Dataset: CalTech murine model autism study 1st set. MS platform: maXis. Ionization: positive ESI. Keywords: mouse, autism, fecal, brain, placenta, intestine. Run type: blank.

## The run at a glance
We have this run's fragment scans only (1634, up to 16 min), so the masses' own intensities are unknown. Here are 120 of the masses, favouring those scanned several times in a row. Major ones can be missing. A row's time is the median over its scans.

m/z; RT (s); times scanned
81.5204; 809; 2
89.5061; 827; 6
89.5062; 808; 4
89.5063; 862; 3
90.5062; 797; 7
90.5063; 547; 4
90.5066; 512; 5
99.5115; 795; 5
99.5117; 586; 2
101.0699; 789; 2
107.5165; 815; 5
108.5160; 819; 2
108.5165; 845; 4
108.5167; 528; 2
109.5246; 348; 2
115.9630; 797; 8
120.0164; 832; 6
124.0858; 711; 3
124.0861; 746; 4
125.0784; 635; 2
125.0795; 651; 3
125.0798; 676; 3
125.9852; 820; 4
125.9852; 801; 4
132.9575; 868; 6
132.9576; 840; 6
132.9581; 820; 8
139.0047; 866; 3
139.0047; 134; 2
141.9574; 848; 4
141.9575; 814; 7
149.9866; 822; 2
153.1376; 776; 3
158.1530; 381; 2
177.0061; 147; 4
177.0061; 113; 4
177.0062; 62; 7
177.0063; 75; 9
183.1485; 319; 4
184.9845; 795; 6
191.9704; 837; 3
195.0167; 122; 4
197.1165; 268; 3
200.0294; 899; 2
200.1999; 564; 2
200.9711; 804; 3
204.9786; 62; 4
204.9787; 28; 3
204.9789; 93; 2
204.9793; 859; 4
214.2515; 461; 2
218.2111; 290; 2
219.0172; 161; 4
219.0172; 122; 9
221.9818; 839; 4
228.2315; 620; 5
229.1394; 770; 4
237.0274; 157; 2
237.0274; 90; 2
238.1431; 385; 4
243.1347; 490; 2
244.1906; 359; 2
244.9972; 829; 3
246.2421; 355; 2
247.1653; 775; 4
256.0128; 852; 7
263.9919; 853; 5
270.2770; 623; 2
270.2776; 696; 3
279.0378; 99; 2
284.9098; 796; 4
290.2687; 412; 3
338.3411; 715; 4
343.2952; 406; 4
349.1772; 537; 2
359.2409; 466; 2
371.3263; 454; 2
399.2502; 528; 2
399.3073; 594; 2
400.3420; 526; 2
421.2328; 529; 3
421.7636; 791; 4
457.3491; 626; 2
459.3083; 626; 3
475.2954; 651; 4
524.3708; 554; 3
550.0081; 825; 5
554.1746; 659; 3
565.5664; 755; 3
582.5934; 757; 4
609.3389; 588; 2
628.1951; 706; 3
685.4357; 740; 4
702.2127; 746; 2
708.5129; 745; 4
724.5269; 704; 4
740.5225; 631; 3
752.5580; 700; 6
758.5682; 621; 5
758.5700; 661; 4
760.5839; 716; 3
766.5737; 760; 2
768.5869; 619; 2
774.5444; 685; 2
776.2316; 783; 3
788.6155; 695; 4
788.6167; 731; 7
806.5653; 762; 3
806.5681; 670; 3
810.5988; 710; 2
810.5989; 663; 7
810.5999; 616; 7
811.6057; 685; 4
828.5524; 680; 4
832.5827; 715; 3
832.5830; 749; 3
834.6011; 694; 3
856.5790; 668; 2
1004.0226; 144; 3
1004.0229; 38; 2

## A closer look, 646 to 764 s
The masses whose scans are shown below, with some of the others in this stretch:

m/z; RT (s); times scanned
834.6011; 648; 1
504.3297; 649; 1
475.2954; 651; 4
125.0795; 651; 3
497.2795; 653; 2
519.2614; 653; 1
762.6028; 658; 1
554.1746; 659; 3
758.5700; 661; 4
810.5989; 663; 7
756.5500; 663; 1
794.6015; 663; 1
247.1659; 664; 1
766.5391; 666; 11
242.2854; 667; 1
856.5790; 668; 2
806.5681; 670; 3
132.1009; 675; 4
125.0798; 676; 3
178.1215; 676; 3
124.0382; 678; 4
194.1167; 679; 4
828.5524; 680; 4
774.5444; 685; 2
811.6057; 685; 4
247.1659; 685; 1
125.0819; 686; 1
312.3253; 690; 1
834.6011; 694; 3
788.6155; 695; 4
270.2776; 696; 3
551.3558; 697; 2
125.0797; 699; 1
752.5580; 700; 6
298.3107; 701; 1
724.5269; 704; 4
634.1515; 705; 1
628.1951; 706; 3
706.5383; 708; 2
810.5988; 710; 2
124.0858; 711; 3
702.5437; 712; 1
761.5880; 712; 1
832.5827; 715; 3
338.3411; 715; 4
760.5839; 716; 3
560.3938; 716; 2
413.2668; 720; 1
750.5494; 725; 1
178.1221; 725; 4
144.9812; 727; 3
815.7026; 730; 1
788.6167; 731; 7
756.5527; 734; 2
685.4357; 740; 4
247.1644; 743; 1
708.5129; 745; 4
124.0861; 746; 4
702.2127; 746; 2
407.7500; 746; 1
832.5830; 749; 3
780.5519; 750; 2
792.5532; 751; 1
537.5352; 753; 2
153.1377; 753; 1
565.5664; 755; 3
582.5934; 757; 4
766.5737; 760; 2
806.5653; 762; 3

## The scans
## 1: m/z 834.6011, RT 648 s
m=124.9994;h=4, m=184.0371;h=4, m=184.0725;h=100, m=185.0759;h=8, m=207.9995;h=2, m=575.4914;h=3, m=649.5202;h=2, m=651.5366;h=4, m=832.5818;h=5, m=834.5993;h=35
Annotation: [M+H]+ of PC 40:6, C48H84NO8P (rule-based lipid annotation).
Peak assignments: m/z 124.9994 C2H6O4P+; m/z 184.0725 C5H15NO4P+; m/z 834.5993 C48H85NO8P+ (precursor)

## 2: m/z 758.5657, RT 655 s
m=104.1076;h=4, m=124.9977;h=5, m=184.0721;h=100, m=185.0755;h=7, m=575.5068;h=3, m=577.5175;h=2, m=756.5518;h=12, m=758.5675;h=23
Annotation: Level 3: PC 34:2 | C42H80NO8P | [M+H]+.
Peak assignments: m/z 184.0721 C5H15NO4P+; m/z 758.5675 C42H81NO8P+ (precursor)

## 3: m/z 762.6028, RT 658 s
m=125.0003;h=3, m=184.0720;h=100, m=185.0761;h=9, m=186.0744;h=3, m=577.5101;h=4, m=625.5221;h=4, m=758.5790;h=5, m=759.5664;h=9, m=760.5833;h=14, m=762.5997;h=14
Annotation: PC 34:0, C42H84NO8P, [M+H]+; phosphatidylcholine by its class-specific fragments.
Peak assignments: m/z 184.0720 C5H15NO4P+; m/z 762.5997 C42H85NO8P+ (precursor)

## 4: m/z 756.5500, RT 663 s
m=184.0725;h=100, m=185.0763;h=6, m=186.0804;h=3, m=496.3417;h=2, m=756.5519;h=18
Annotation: phosphatidylcholine; PC 34:3; C42H78NO8P; [M+H]+.
Peak assignments: m/z 184.0725 C5H15NO4P+; m/z 756.5519 C42H79NO8P+ (precursor)

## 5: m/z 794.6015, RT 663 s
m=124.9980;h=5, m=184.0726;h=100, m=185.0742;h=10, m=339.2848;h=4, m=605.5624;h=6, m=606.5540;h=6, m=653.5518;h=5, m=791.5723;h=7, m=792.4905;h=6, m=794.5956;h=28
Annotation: Level 3: PC O-38:5 | C46H84NO7P | [M+H]+.
Peak assignments: m/z 184.0726 C5H15NO4P+; m/z 653.5518 C43H73O4+; m/z 794.5956 C46H85NO7P+ (precursor)

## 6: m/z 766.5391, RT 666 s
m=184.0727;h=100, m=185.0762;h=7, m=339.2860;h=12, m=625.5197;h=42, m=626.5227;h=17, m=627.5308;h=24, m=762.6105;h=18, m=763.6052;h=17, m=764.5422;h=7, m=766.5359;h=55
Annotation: Composition C43H77NO8P+; not identified further. Likely class: Glycerophospholipids. A better scan would help confirm this.
Peak assignments: m/z 184.0727 C5H15NO4P+; m/z 339.2860 C21H39O3+; m/z 625.5197 C41H69O4+; m/z 627.5308 C41H71O4+; m/z 766.5359 C43H77NO8P+ (precursor)

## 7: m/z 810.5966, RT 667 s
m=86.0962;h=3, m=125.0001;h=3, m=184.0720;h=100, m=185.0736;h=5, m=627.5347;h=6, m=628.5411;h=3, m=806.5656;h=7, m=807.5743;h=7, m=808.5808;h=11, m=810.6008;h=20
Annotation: Likely formula C46H84NO8P ([M+H]+, ion C46H85NO8P+). Likely class: Glycerophospholipids.
Peak assignments: m/z 184.0720 C5H15NO4P+; m/z 627.5347 C41H71O4+; m/z 810.6008 C46H85NO8P+ (precursor)

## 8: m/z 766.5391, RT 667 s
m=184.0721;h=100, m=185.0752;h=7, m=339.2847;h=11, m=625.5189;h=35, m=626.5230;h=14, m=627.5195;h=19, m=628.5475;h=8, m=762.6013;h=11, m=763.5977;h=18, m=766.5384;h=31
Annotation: Composition C43H77NO8P+; not identified further. A better scan would help confirm this.
Peak assignments: m/z 184.0721 C5H15NO4P+; m/z 625.5189 C41H69O4+; m/z 766.5384 C43H77NO8P+ (precursor)

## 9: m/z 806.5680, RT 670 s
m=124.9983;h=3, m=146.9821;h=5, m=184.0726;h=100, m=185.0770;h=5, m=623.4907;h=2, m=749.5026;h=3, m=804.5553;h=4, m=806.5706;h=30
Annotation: Likely formula C46H80NO8P ([M+H]+, ion C46H81NO8P+).
Peak assignments: m/z 184.0726 C5H15NO4P+; m/z 806.5706 C46H81NO8P+ (precursor)

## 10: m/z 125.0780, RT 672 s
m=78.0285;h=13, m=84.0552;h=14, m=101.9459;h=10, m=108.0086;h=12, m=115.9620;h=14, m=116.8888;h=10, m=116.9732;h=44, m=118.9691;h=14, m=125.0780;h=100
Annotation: Likely inorganic or metal-containing ion. A better scan would help confirm this.

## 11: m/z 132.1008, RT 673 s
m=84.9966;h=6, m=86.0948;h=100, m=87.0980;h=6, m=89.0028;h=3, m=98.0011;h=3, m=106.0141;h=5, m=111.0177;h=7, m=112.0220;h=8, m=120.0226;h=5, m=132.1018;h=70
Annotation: Composition C6H14NO2+; not identified further. A better scan would help confirm this.

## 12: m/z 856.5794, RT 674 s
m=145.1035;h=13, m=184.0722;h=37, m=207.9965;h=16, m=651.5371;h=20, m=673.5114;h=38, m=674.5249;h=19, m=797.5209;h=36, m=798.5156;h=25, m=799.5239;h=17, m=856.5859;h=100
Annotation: Best ion formula, uncertain: C50H83NO8P+. A better scan would help confirm this.
Peak assignments: m/z 184.0722 C5H15NO4P+; m/z 798.5156 C47H75O8P+•; m/z 799.5239 C47H76O8P+ (loss of C3H7N); m/z 856.5859 C50H83NO8P+ (precursor)

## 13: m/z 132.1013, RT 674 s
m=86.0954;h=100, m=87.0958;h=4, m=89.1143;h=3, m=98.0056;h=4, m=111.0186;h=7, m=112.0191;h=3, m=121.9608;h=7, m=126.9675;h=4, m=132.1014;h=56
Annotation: Tentatively Leucine, CC(C)CC(N)C(=O)O or a related isomer (C6H13NO2, [M+H]+). Likely class: Carboxylic acids and derivatives. A better scan would help confirm this.
Peak assignments: m/z 86.0954 C5H12N+ (loss of CH2O2); m/z 132.1014 C6H14NO2+ (precursor)

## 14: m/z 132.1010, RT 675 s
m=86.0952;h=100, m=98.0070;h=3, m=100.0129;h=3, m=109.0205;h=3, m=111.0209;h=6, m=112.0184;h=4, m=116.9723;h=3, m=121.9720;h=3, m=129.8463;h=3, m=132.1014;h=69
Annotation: Likely formula C6H13NO2 ([M+H]+, ion C6H14NO2+). A better scan would help confirm this.
Peak assignments: m/z 86.0952 C5H12N+ (loss of CH2O2); m/z 132.1014 C6H14NO2+ (precursor)
Possible structures for C6H13NO2 [M+H]+ (probability): Leucine, CC(C)CC(N)C(=O)O: 0.41; Isoleucine, CCC(C)C(N)C(=O)O: 0.08; none of these: 0.51

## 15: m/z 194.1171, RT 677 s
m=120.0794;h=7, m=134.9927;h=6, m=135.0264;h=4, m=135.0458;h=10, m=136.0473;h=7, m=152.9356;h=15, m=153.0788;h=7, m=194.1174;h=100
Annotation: Best ion formula, uncertain: C11H16NO2+.

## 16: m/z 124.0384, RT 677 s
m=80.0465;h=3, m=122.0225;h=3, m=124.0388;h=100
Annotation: Composition C6H6NO2+; not identified further. A better scan would help confirm this.

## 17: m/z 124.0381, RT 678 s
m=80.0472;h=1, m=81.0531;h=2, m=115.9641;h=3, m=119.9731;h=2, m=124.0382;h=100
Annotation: Best ion formula, uncertain: C6H6NO2+. A better scan would help confirm this.

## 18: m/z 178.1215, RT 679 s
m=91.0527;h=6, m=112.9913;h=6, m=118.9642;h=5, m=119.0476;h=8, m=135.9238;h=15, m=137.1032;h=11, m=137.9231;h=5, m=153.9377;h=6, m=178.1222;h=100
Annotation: Composition C11H16NO+; not identified further. A better scan would help confirm this.

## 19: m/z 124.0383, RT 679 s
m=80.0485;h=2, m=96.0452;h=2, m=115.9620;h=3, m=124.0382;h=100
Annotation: Likely formula C6H5NO2 ([M+H]+, ion C6H6NO2+). A better scan would help confirm this.
Peak assignments: m/z 80.0485 C5H6N+ (loss of CO2); m/z 96.0452 C5H6NO+ (loss of CO); m/z 124.0382 C6H6NO2+ (precursor)
Possible structures for C6H5NO2 [M+H]+ (probability): nicotinic acid, O=C(O)c1cccnc1: 0.34; Isonicotinic acid, O=C(O)c1ccncc1: 0.16; none of these: 0.50

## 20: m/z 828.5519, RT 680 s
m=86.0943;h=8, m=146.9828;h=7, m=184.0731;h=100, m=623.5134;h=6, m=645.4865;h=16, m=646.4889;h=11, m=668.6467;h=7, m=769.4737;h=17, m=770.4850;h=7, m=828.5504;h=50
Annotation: Best ion formula, uncertain: C46H80NNaO8P+.
Peak assignments: m/z 146.9828 C4H4O4P+; m/z 769.4737 C43H71NaO8P+ (loss of C3H9N); m/z 828.5504 C46H80NNaO8P+ (precursor)

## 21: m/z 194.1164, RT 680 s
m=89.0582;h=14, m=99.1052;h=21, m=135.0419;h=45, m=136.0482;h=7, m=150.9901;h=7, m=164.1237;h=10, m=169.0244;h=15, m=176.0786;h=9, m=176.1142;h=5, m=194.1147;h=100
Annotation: Losses from the precursor: C3H9N to 135.0419.

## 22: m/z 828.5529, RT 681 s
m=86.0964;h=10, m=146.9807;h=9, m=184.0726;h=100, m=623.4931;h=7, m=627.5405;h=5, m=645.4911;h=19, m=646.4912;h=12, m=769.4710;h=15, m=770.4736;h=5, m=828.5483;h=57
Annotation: Best ion formula, uncertain: C46H80NNaO8P+.
Peak assignments: m/z 86.0964 C5H12N+; m/z 146.9807 C2H5NaO4P+; m/z 769.4710 C43H71NaO8P+ (loss of C3H9N); m/z 828.5483 C46H80NNaO8P+ (precursor)

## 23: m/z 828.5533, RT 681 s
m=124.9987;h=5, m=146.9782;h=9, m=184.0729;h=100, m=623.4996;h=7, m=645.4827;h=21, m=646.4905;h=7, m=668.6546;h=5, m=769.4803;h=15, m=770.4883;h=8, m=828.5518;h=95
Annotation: Best ion formula, uncertain: C46H80NNaO8P+.
Peak assignments: m/z 769.4803 C43H71NaO8P+ (loss of C3H9N); m/z 828.5518 C46H80NNaO8P+ (precursor)

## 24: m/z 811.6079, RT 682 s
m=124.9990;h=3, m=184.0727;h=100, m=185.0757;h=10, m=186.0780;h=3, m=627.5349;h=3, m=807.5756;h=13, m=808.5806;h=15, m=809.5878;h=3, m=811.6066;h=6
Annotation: Tentatively the lipid PC 38:4 (C46H84NO8P, [M+H]+). What was isolated is the M+1 isotope of that ion.

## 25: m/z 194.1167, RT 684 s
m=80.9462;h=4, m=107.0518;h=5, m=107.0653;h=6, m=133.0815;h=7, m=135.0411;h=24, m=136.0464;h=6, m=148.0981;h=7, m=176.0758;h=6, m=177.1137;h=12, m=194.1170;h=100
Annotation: Best ion formula, uncertain: C11H16NO2+.

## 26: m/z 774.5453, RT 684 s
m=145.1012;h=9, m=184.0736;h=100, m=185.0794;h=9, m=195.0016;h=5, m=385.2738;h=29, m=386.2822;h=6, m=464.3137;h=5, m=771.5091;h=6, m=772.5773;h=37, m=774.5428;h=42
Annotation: Best ion formula, uncertain: C45H77NO7P+.
Peak assignments: m/z 145.1012 C11H13+; m/z 184.0736 C5H15NO4P+; m/z 385.2738 C25H37O3+; m/z 774.5428 C45H77NO7P+ (precursor)

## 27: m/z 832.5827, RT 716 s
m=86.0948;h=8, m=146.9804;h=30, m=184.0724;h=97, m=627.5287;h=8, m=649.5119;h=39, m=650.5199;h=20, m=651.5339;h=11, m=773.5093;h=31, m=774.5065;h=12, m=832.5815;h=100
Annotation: Best ion formula, uncertain: C46H84NNaO8P+.
Peak assignments: m/z 146.9804 C2H5NaO4P+; m/z 773.5093 C43H75NaO8P+ (loss of C3H9N); m/z 774.5065 C42H74NNaO8P+ (loss of C4H10); m/z 832.5815 C46H84NNaO8P+ (precursor)

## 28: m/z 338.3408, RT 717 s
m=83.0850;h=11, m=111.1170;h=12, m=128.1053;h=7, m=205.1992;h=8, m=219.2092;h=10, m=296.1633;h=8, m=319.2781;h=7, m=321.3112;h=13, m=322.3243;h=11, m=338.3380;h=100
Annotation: Best ion formula, uncertain: C22H44NO+.

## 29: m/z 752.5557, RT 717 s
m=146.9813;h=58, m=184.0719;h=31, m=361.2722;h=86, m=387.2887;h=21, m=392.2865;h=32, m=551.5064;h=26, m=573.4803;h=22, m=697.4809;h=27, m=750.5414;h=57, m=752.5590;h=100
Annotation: Composition C43H79NO7P+; not identified further.
Peak assignments: m/z 184.0719 C5H15NO4P+; m/z 361.2722 C23H37O3+; m/z 387.2887 C25H39O3+; m/z 551.5064 C38H65NO+•; m/z 752.5590 C43H79NO7P+ (precursor)

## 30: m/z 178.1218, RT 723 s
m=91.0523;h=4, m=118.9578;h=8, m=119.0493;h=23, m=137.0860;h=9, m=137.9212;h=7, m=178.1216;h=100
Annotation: Composition C11H16NO+; not identified further.

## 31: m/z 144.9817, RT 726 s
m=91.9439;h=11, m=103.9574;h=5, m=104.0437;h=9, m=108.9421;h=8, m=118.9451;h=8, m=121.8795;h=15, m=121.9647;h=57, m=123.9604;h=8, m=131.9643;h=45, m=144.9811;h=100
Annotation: Best ion formula, uncertain: C2H7ClO3P+. A better scan would help confirm this. Some main peaks are unassigned, so the spectrum may be mixed.

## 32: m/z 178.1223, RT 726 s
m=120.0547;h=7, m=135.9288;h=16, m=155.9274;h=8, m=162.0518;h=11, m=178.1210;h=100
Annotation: Best ion formula, uncertain: C11H16NO+. A better scan would help confirm this.

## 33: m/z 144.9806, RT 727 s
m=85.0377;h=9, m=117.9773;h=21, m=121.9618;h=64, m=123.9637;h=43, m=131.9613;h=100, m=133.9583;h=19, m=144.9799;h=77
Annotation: Likely inorganic or metal-containing ion.

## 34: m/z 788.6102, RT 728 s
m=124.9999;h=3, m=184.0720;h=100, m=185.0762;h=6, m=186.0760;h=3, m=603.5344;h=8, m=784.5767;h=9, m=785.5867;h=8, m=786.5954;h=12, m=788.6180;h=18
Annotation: Likely formula C44H86NO8P ([M+H]+, ion C44H87NO8P+).
Peak assignments: m/z 184.0720 C5H15NO4P+; m/z 603.5344 C39H71O4+; m/z 788.6180 C44H87NO8P+ (precursor)

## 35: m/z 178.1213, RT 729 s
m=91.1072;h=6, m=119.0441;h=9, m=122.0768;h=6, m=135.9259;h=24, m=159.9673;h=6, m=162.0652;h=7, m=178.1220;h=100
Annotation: Best ion formula, uncertain: C11H16NO+. A better scan would help confirm this.

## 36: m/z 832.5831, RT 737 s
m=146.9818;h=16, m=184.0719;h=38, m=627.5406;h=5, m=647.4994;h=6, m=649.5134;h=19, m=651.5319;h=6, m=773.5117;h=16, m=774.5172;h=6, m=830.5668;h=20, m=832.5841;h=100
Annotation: Likely formula C48H82NO8P ([M+H]+, ion C48H83NO8P+). A better scan would help confirm this.
Peak assignments: m/z 184.0719 C5H15NO4P+; m/z 773.5117 C45H74O8P+ (loss of C3H9N); m/z 832.5841 C48H83NO8P+ (precursor)

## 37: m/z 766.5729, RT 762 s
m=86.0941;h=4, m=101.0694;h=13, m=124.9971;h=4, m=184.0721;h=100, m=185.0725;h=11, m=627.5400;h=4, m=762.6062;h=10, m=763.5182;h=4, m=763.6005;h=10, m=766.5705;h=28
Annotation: Lipid: PC O-36:5 (C44H80NO7P, [M+H]+).
Peak assignments: m/z 184.0721 C5H15NO4P+; m/z 766.5705 C44H81NO7P+ (precursor)

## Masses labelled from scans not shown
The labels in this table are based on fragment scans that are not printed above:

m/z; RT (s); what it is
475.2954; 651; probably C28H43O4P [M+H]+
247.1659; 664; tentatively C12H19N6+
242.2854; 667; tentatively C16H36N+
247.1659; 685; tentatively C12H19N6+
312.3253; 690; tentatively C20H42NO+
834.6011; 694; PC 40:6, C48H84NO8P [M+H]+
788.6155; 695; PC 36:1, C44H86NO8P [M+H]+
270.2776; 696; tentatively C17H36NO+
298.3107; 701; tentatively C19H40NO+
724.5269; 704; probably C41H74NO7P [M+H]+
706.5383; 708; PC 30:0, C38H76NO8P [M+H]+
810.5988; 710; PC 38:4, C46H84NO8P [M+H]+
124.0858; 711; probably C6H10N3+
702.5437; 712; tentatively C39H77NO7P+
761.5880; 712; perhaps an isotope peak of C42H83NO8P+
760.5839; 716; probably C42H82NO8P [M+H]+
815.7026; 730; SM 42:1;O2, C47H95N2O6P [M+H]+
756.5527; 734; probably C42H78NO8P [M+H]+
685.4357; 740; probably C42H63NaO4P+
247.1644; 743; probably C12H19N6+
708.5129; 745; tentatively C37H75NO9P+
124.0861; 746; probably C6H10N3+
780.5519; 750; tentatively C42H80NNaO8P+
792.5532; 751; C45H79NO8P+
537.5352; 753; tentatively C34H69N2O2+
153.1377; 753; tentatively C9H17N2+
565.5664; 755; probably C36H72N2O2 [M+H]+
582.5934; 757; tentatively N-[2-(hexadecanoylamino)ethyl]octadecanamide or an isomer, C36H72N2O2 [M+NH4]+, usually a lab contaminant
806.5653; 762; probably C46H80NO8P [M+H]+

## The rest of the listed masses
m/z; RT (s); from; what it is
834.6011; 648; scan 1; PC 40:6, C48H84NO8P [M+H]+
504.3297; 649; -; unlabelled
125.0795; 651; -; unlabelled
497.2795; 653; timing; probably [M+Na]+ of the molecule that gives 475.2954 (C28H43O4P)
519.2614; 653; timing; probably [M+2Na-H]+ of the molecule that gives 475.2954 (C28H43O4P)
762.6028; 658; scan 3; PC 34:0, C42H84NO8P [M+H]+
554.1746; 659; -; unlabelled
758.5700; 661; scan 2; PC 34:2, C42H80NO8P [M+H]+
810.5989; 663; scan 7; probably C46H84NO8P [M+H]+
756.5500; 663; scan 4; PC 34:3, C42H78NO8P [M+H]+
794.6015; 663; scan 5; PC O-38:5, C46H84NO7P [M+H]+
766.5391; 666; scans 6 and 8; probably C43H77NO8P+
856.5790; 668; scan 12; tentatively C50H83NO8P+
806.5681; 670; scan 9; probably C46H80NO8P [M+H]+
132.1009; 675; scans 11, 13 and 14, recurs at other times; tentatively Leucine or an isomer, C6H13NO2 [M+H]+ (perhaps background, or a peak's tail)
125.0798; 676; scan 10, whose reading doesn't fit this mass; unlabelled
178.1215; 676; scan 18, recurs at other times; probably C11H16NO+ (perhaps background, or a peak's tail)
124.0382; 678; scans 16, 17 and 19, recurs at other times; probably C6H5NO2 [M+H]+ (perhaps background, or a peak's tail)
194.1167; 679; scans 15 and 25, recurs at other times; tentatively C11H16NO2+ (perhaps background, or a peak's tail)
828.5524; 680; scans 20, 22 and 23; tentatively C46H80NNaO8P+
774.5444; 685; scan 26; tentatively C45H77NO7P+
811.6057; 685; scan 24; perhaps an isotope peak of C46H85NO8P+
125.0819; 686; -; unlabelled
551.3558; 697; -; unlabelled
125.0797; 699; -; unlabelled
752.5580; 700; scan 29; C43H79NO7P+
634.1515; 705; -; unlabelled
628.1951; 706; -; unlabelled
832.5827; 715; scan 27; tentatively C46H84NNaO8P+
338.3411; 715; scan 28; tentatively C22H44NO+
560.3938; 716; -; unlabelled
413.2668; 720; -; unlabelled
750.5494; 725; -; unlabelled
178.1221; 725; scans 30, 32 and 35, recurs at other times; probably C11H16NO+ (perhaps background, or a peak's tail)
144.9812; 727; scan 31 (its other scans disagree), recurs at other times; tentatively C2H7ClO3P+ (the spectrum may be mixed) (perhaps background, or a peak's tail)
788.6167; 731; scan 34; probably C44H86NO8P [M+H]+
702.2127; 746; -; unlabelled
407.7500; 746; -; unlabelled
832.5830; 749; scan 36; probably C48H82NO8P [M+H]+
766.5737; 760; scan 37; PC O-36:5, C44H80NO7P [M+H]+

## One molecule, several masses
- At 651 s, 3 masses probably come from one molecule, C28H43O4P: 475.2954 [M+H]+, 497.2795 [M+Na]+ and 519.2614 [M+2Na-H]+.